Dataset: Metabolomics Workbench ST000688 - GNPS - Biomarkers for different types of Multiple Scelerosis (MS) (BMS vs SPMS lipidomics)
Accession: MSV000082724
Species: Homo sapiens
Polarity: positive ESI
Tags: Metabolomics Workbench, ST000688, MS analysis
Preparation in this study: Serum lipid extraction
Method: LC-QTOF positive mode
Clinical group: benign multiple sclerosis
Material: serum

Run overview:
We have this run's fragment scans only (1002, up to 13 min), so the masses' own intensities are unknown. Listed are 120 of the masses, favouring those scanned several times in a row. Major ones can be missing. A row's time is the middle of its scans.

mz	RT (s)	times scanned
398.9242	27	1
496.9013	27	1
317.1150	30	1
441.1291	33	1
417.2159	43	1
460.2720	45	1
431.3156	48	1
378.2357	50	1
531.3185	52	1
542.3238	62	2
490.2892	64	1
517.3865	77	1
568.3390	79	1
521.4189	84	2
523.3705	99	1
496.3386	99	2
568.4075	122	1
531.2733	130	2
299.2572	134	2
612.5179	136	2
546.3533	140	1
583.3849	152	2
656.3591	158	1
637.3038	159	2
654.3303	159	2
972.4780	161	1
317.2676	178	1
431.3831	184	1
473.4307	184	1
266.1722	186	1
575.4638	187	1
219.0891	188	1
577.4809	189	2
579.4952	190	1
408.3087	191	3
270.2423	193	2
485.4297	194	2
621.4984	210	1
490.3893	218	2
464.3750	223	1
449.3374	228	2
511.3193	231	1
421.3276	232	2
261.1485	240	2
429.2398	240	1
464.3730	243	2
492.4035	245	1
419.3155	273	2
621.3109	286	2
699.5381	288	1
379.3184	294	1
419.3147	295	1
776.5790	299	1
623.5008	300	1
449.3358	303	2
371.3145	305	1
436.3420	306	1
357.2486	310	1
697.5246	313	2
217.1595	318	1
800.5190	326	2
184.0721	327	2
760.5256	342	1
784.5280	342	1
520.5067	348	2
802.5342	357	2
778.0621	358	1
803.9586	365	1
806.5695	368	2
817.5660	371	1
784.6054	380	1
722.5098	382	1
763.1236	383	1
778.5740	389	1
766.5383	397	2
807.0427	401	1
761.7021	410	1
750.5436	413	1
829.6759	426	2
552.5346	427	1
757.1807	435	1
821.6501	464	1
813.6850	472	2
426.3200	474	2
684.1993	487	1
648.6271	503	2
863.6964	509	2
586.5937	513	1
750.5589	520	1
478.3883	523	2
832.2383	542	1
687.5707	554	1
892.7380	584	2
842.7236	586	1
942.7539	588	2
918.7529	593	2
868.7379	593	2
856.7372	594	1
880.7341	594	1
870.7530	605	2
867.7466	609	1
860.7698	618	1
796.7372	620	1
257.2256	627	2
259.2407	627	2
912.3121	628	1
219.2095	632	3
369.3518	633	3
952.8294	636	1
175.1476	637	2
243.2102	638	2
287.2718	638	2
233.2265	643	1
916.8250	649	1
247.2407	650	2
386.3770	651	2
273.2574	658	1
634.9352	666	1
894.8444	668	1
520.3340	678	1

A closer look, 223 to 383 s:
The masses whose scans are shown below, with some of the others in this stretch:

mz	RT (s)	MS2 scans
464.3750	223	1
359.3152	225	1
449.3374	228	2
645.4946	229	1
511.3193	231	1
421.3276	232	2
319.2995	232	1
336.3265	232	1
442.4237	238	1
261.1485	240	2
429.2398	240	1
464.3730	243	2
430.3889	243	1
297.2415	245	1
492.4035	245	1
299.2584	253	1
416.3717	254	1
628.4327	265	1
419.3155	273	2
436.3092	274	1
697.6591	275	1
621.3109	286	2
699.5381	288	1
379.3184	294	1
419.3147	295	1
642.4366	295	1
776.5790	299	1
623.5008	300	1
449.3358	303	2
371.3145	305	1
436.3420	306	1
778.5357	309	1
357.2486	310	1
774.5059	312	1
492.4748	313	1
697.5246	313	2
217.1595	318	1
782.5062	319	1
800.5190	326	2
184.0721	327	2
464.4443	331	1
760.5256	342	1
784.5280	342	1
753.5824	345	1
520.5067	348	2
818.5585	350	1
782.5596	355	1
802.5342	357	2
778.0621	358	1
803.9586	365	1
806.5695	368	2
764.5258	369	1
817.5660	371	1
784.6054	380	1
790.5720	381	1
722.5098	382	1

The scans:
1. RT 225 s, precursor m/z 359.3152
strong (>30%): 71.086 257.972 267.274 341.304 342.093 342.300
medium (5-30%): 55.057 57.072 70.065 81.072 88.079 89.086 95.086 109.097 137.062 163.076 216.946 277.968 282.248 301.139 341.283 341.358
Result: Precursor loses H2O to 341.304. Small ions: 95.086 C7H11+, 71.086 C5H11+, 70.065 C4H8N+.

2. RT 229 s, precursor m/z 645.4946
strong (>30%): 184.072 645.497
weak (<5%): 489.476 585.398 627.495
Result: sphingomyelin; SM 30:2;O2; C35H69N2O6P; [M+H]+. Sum composition; the individual chains are not resolved.
Peak assignments:
- 645.497: C35H70N2O6P+ precursor
- 184.072: C5H15NO4P+

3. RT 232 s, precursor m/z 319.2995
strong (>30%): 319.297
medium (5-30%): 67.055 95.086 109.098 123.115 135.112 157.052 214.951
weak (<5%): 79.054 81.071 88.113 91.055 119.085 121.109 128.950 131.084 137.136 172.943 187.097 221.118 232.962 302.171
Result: Best ion formula, uncertain: C22H39O+. This ion alone may not settle the call.

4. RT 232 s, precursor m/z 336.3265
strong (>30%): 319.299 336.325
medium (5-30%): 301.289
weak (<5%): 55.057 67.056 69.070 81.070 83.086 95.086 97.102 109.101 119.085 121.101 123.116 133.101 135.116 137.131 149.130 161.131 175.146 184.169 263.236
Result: Ion formula C22H42NO+; adduct and structure open. Estimated probability 0.99.
Peak assignments:
- 336.325: C22H42NO+ precursor
- 319.299: C22H39O+ (NH3 lost)
- 301.289: C22H37+ (H2O + NH3 lost)
- 263.236: C18H31O+ (C4H11N lost)
- 184.169: C11H22NO+
- 161.131: C12H17+
- 135.116: C10H15+
- 133.101: C10H13+
- 121.101: C9H13+
- 119.085: C9H11+
- 109.101: C8H13+
- 97.102: C7H13+
- 95.086: C7H11+
- 83.086: C6H11+
- 81.070: C6H9+
- 69.070: C5H9+

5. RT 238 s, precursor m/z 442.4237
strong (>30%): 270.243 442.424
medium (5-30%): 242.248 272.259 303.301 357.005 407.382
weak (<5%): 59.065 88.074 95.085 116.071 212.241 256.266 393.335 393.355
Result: Best ion formula, uncertain: C27H56NO3+. Estimated probability 0.87.
Peak assignments:
- 442.424: C27H56NO3+ precursor
- 272.259: C16H34NO2+
- 270.243: C16H32NO2+
- 242.248: C15H32NO+
- 116.071: C5H10NO2+

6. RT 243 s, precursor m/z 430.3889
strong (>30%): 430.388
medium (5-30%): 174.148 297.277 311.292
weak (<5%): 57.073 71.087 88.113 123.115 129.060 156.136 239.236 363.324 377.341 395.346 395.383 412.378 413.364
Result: Ion C25H52NO4+, likely [M+H]+ of C25H51NO4; structure open. Estimated probability 0.90.
Chance of each structure for C25H51NO4 [M+H]+:
- CCCCCCCCCCCCCCCC(=O)OC(C)CN(CC(C)O)CC(C)O (in silico): 13%
- other: 87%
Peak assignments:
- 430.388: C25H52NO4+ precursor
- 412.378: C25H50NO3+ (H2O lost)
- 377.341: C25H45O2+ (2 H2O + NH3 lost)
- 297.277: C19H37O2+
- 239.236: C16H31O+
- 174.148: C9H20NO2+
- 88.113: C5H14N+

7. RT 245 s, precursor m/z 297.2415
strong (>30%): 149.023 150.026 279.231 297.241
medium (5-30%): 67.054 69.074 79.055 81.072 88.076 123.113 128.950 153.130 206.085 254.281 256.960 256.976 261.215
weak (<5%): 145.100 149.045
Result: A weak lead: FA 18:2;O, C18H32O3, [M+H]+.

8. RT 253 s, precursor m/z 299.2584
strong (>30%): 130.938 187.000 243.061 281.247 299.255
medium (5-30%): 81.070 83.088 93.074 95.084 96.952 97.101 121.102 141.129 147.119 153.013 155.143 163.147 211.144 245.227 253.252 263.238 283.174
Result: Precursor loses 2 H2O to 263.238, 3 H2O to 245.227. Small ions: 97.101 C7H13+, 81.070 C6H9+.

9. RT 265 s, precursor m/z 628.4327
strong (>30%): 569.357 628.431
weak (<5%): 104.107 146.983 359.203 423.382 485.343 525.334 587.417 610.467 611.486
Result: Best ion formula, uncertain: C32H64NNaO7P+. Estimated probability 0.64.
Peak assignments:
- 628.431: C32H64NNaO7P+ precursor
- 569.357: C29H55NaO7P+ (C3H9N lost)
- 146.983: C2H5NaO4P+
- 104.107: C5H14NO+

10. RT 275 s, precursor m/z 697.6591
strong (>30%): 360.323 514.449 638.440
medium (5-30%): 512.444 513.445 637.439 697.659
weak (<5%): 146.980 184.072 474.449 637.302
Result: Best ion formula, uncertain: C44H86N2NaO2+. Estimated probability 0.89.
Peak assignments:
- 697.659: C44H86N2NaO2+ precursor
- 512.444: C32H59NNaO2+
- 360.323: C22H43NNaO+

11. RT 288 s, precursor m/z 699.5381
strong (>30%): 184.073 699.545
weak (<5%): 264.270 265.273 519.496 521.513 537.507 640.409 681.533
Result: Ion C39H76N2O6P+, likely [M+H]+ of C39H75N2O6P; structure open. Estimated probability 0.85.
Peak assignments:
- 699.545: C39H76N2O6P+ precursor
- 184.073: C5H15NO4P+

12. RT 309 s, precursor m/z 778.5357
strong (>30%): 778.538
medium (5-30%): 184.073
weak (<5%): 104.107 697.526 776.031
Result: Likely the lipid PC 36:6 (C44H76NO8P, [M+H]+). Estimated probability 0.82.
Peak assignments:
- 778.538: C44H77NO8P+ precursor
- 184.073: C5H15NO4P+
- 104.107: C5H14NO+

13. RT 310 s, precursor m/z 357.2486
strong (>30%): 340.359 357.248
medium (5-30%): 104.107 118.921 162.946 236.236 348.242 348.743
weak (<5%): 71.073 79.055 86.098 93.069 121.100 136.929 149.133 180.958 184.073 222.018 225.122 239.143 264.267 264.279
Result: Small ions: 104.107 C5H14NO+, 79.055 C6H7+.

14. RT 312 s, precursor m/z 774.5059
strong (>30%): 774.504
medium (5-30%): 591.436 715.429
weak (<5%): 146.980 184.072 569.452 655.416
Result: Ion C42H74NNaO8P+, likely [M+Na]+ of C42H74NO8P; structure open. This scan alone may not settle the call. Estimated probability 0.84.
Peak assignments:
- 774.504: C42H74NNaO8P+ precursor
- 715.429: C39H65NaO8P+ (C3H9N lost)

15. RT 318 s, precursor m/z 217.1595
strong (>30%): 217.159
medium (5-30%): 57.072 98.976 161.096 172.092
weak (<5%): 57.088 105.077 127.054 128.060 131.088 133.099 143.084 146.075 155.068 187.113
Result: Precursor loses C4H8 to 161.096.

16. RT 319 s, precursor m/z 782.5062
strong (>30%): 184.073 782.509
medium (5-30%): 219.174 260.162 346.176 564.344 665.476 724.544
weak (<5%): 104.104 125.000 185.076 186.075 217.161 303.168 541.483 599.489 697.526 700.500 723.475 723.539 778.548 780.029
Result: Best ion formula, uncertain: C44H74NNaO7P+. This ion alone may not settle the call. Estimated probability 0.64.
Peak assignments:
- 782.509: C44H74NNaO7P+ precursor
- 303.168: C13H29NaO4P+
- 260.162: C14H23NNaO2+
- 219.174: C15H23O+

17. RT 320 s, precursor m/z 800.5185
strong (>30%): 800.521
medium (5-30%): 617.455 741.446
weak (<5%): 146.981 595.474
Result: A weak lead: PC 36:6, C44H76NO8P, [M+Na]+. Estimated probability 0.60.
Peak assignments:
- 800.521: C44H76NNaO8P+ precursor
- 741.446: C41H67NaO8P+ (C3H9N lost)
- 146.981: C2H5NaO4P+

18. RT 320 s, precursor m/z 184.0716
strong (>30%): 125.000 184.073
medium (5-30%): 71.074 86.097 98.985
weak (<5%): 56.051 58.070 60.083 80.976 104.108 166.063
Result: Tentatively Phosphocholine, C[N+](C)(C)CCOP(=O)([O-])O (C5H15NO4P, [M]+). Estimated probability 0.58.
Chance of each structure for C5H14NO4P [M]+:
- Phosphocholine, C[N+](C)(C)CCOP(=O)([O-])O: 58%
- other: 42%
Peak assignments:
- 184.073: C5H15NO4P+ precursor
- 166.063: C5H13NO3P+ (H2O lost)
- 125.000: C2H6O4P+ (C3H9N lost)
- 98.985: H4O4P+ (C5H11N lost)
- 86.097: C5H12N+ (H3PO4 lost)

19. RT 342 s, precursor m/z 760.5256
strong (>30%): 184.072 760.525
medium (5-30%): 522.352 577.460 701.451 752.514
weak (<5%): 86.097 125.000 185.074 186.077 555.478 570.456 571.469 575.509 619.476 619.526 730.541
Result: Best ion formula, uncertain: C42H76NNaO7P+. Estimated probability 0.78. Likely class: Glycerophospholipids.
Peak assignments:
- 760.525: C42H76NNaO7P+ precursor
- 701.451: C39H67NaO7P+ (C3H9N lost)
- 555.478: C37H63O3+

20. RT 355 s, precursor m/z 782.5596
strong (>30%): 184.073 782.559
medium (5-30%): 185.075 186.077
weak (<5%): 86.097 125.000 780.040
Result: Likely the lipid PC 36:5 (C44H78NO8P, [M+H]+). What was isolated is the M+2 isotope of that ion. Estimated probability 0.82.

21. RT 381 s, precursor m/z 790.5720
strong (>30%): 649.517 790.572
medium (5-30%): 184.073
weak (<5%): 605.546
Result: Likely the lipid PC O-38:7 (C46H80NO7P, [M+H]+). Estimated probability 0.85.
Peak assignments:
- 790.572: C46H81NO7P+ precursor
- 605.546: C39H73O4+
- 184.073: C5H15NO4P+

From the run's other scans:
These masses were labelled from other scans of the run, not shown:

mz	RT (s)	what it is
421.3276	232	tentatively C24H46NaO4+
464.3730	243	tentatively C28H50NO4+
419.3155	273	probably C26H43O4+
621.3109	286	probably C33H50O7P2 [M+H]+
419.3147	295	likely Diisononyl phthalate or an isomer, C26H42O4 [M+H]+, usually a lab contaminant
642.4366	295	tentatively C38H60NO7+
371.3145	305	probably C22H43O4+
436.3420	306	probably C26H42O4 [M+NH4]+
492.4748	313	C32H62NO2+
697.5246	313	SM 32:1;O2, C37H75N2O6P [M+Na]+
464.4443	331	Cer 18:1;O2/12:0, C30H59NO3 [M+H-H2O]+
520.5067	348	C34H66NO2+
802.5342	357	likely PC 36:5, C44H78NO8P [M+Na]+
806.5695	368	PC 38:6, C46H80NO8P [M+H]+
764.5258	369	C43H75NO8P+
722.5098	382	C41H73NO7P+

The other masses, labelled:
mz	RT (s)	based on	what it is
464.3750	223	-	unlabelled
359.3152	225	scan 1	unlabelled
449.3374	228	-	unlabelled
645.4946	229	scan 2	SM 30:2;O2, C35H69N2O6P [M+H]+
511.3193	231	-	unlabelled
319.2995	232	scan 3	tentatively C22H39O+
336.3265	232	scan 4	C22H42NO+
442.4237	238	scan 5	tentatively C27H56NO3+
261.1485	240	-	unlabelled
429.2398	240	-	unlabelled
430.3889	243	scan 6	probably C25H51NO4 [M+H]+
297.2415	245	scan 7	tentatively FA 18:2;O, C18H32O3 [M+H]+
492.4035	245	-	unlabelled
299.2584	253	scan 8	unlabelled
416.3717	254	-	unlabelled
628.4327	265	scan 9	tentatively C32H64NNaO7P+
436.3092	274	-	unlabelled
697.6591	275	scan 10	tentatively C44H86N2NaO2+
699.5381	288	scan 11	probably C39H75N2O6P [M+H]+
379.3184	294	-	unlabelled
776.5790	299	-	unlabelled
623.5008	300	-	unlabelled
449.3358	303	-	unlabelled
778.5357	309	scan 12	likely PC 36:6, C44H76NO8P [M+H]+
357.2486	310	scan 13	unlabelled
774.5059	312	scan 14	probably C42H74NO8P [M+Na]+
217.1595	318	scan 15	unlabelled
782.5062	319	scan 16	tentatively C44H74NNaO7P+
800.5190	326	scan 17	tentatively PC 36:6, C44H76NO8P [M+Na]+
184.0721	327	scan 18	tentatively Phosphocholine, C5H15NO4P [M]+
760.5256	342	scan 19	tentatively C42H76NNaO7P+
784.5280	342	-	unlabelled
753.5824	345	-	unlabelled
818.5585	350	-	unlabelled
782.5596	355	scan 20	perhaps an isotope peak of C44H79NO8P+
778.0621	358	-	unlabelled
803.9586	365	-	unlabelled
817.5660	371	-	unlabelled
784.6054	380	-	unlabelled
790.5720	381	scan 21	likely PC O-38:7, C46H80NO7P [M+H]+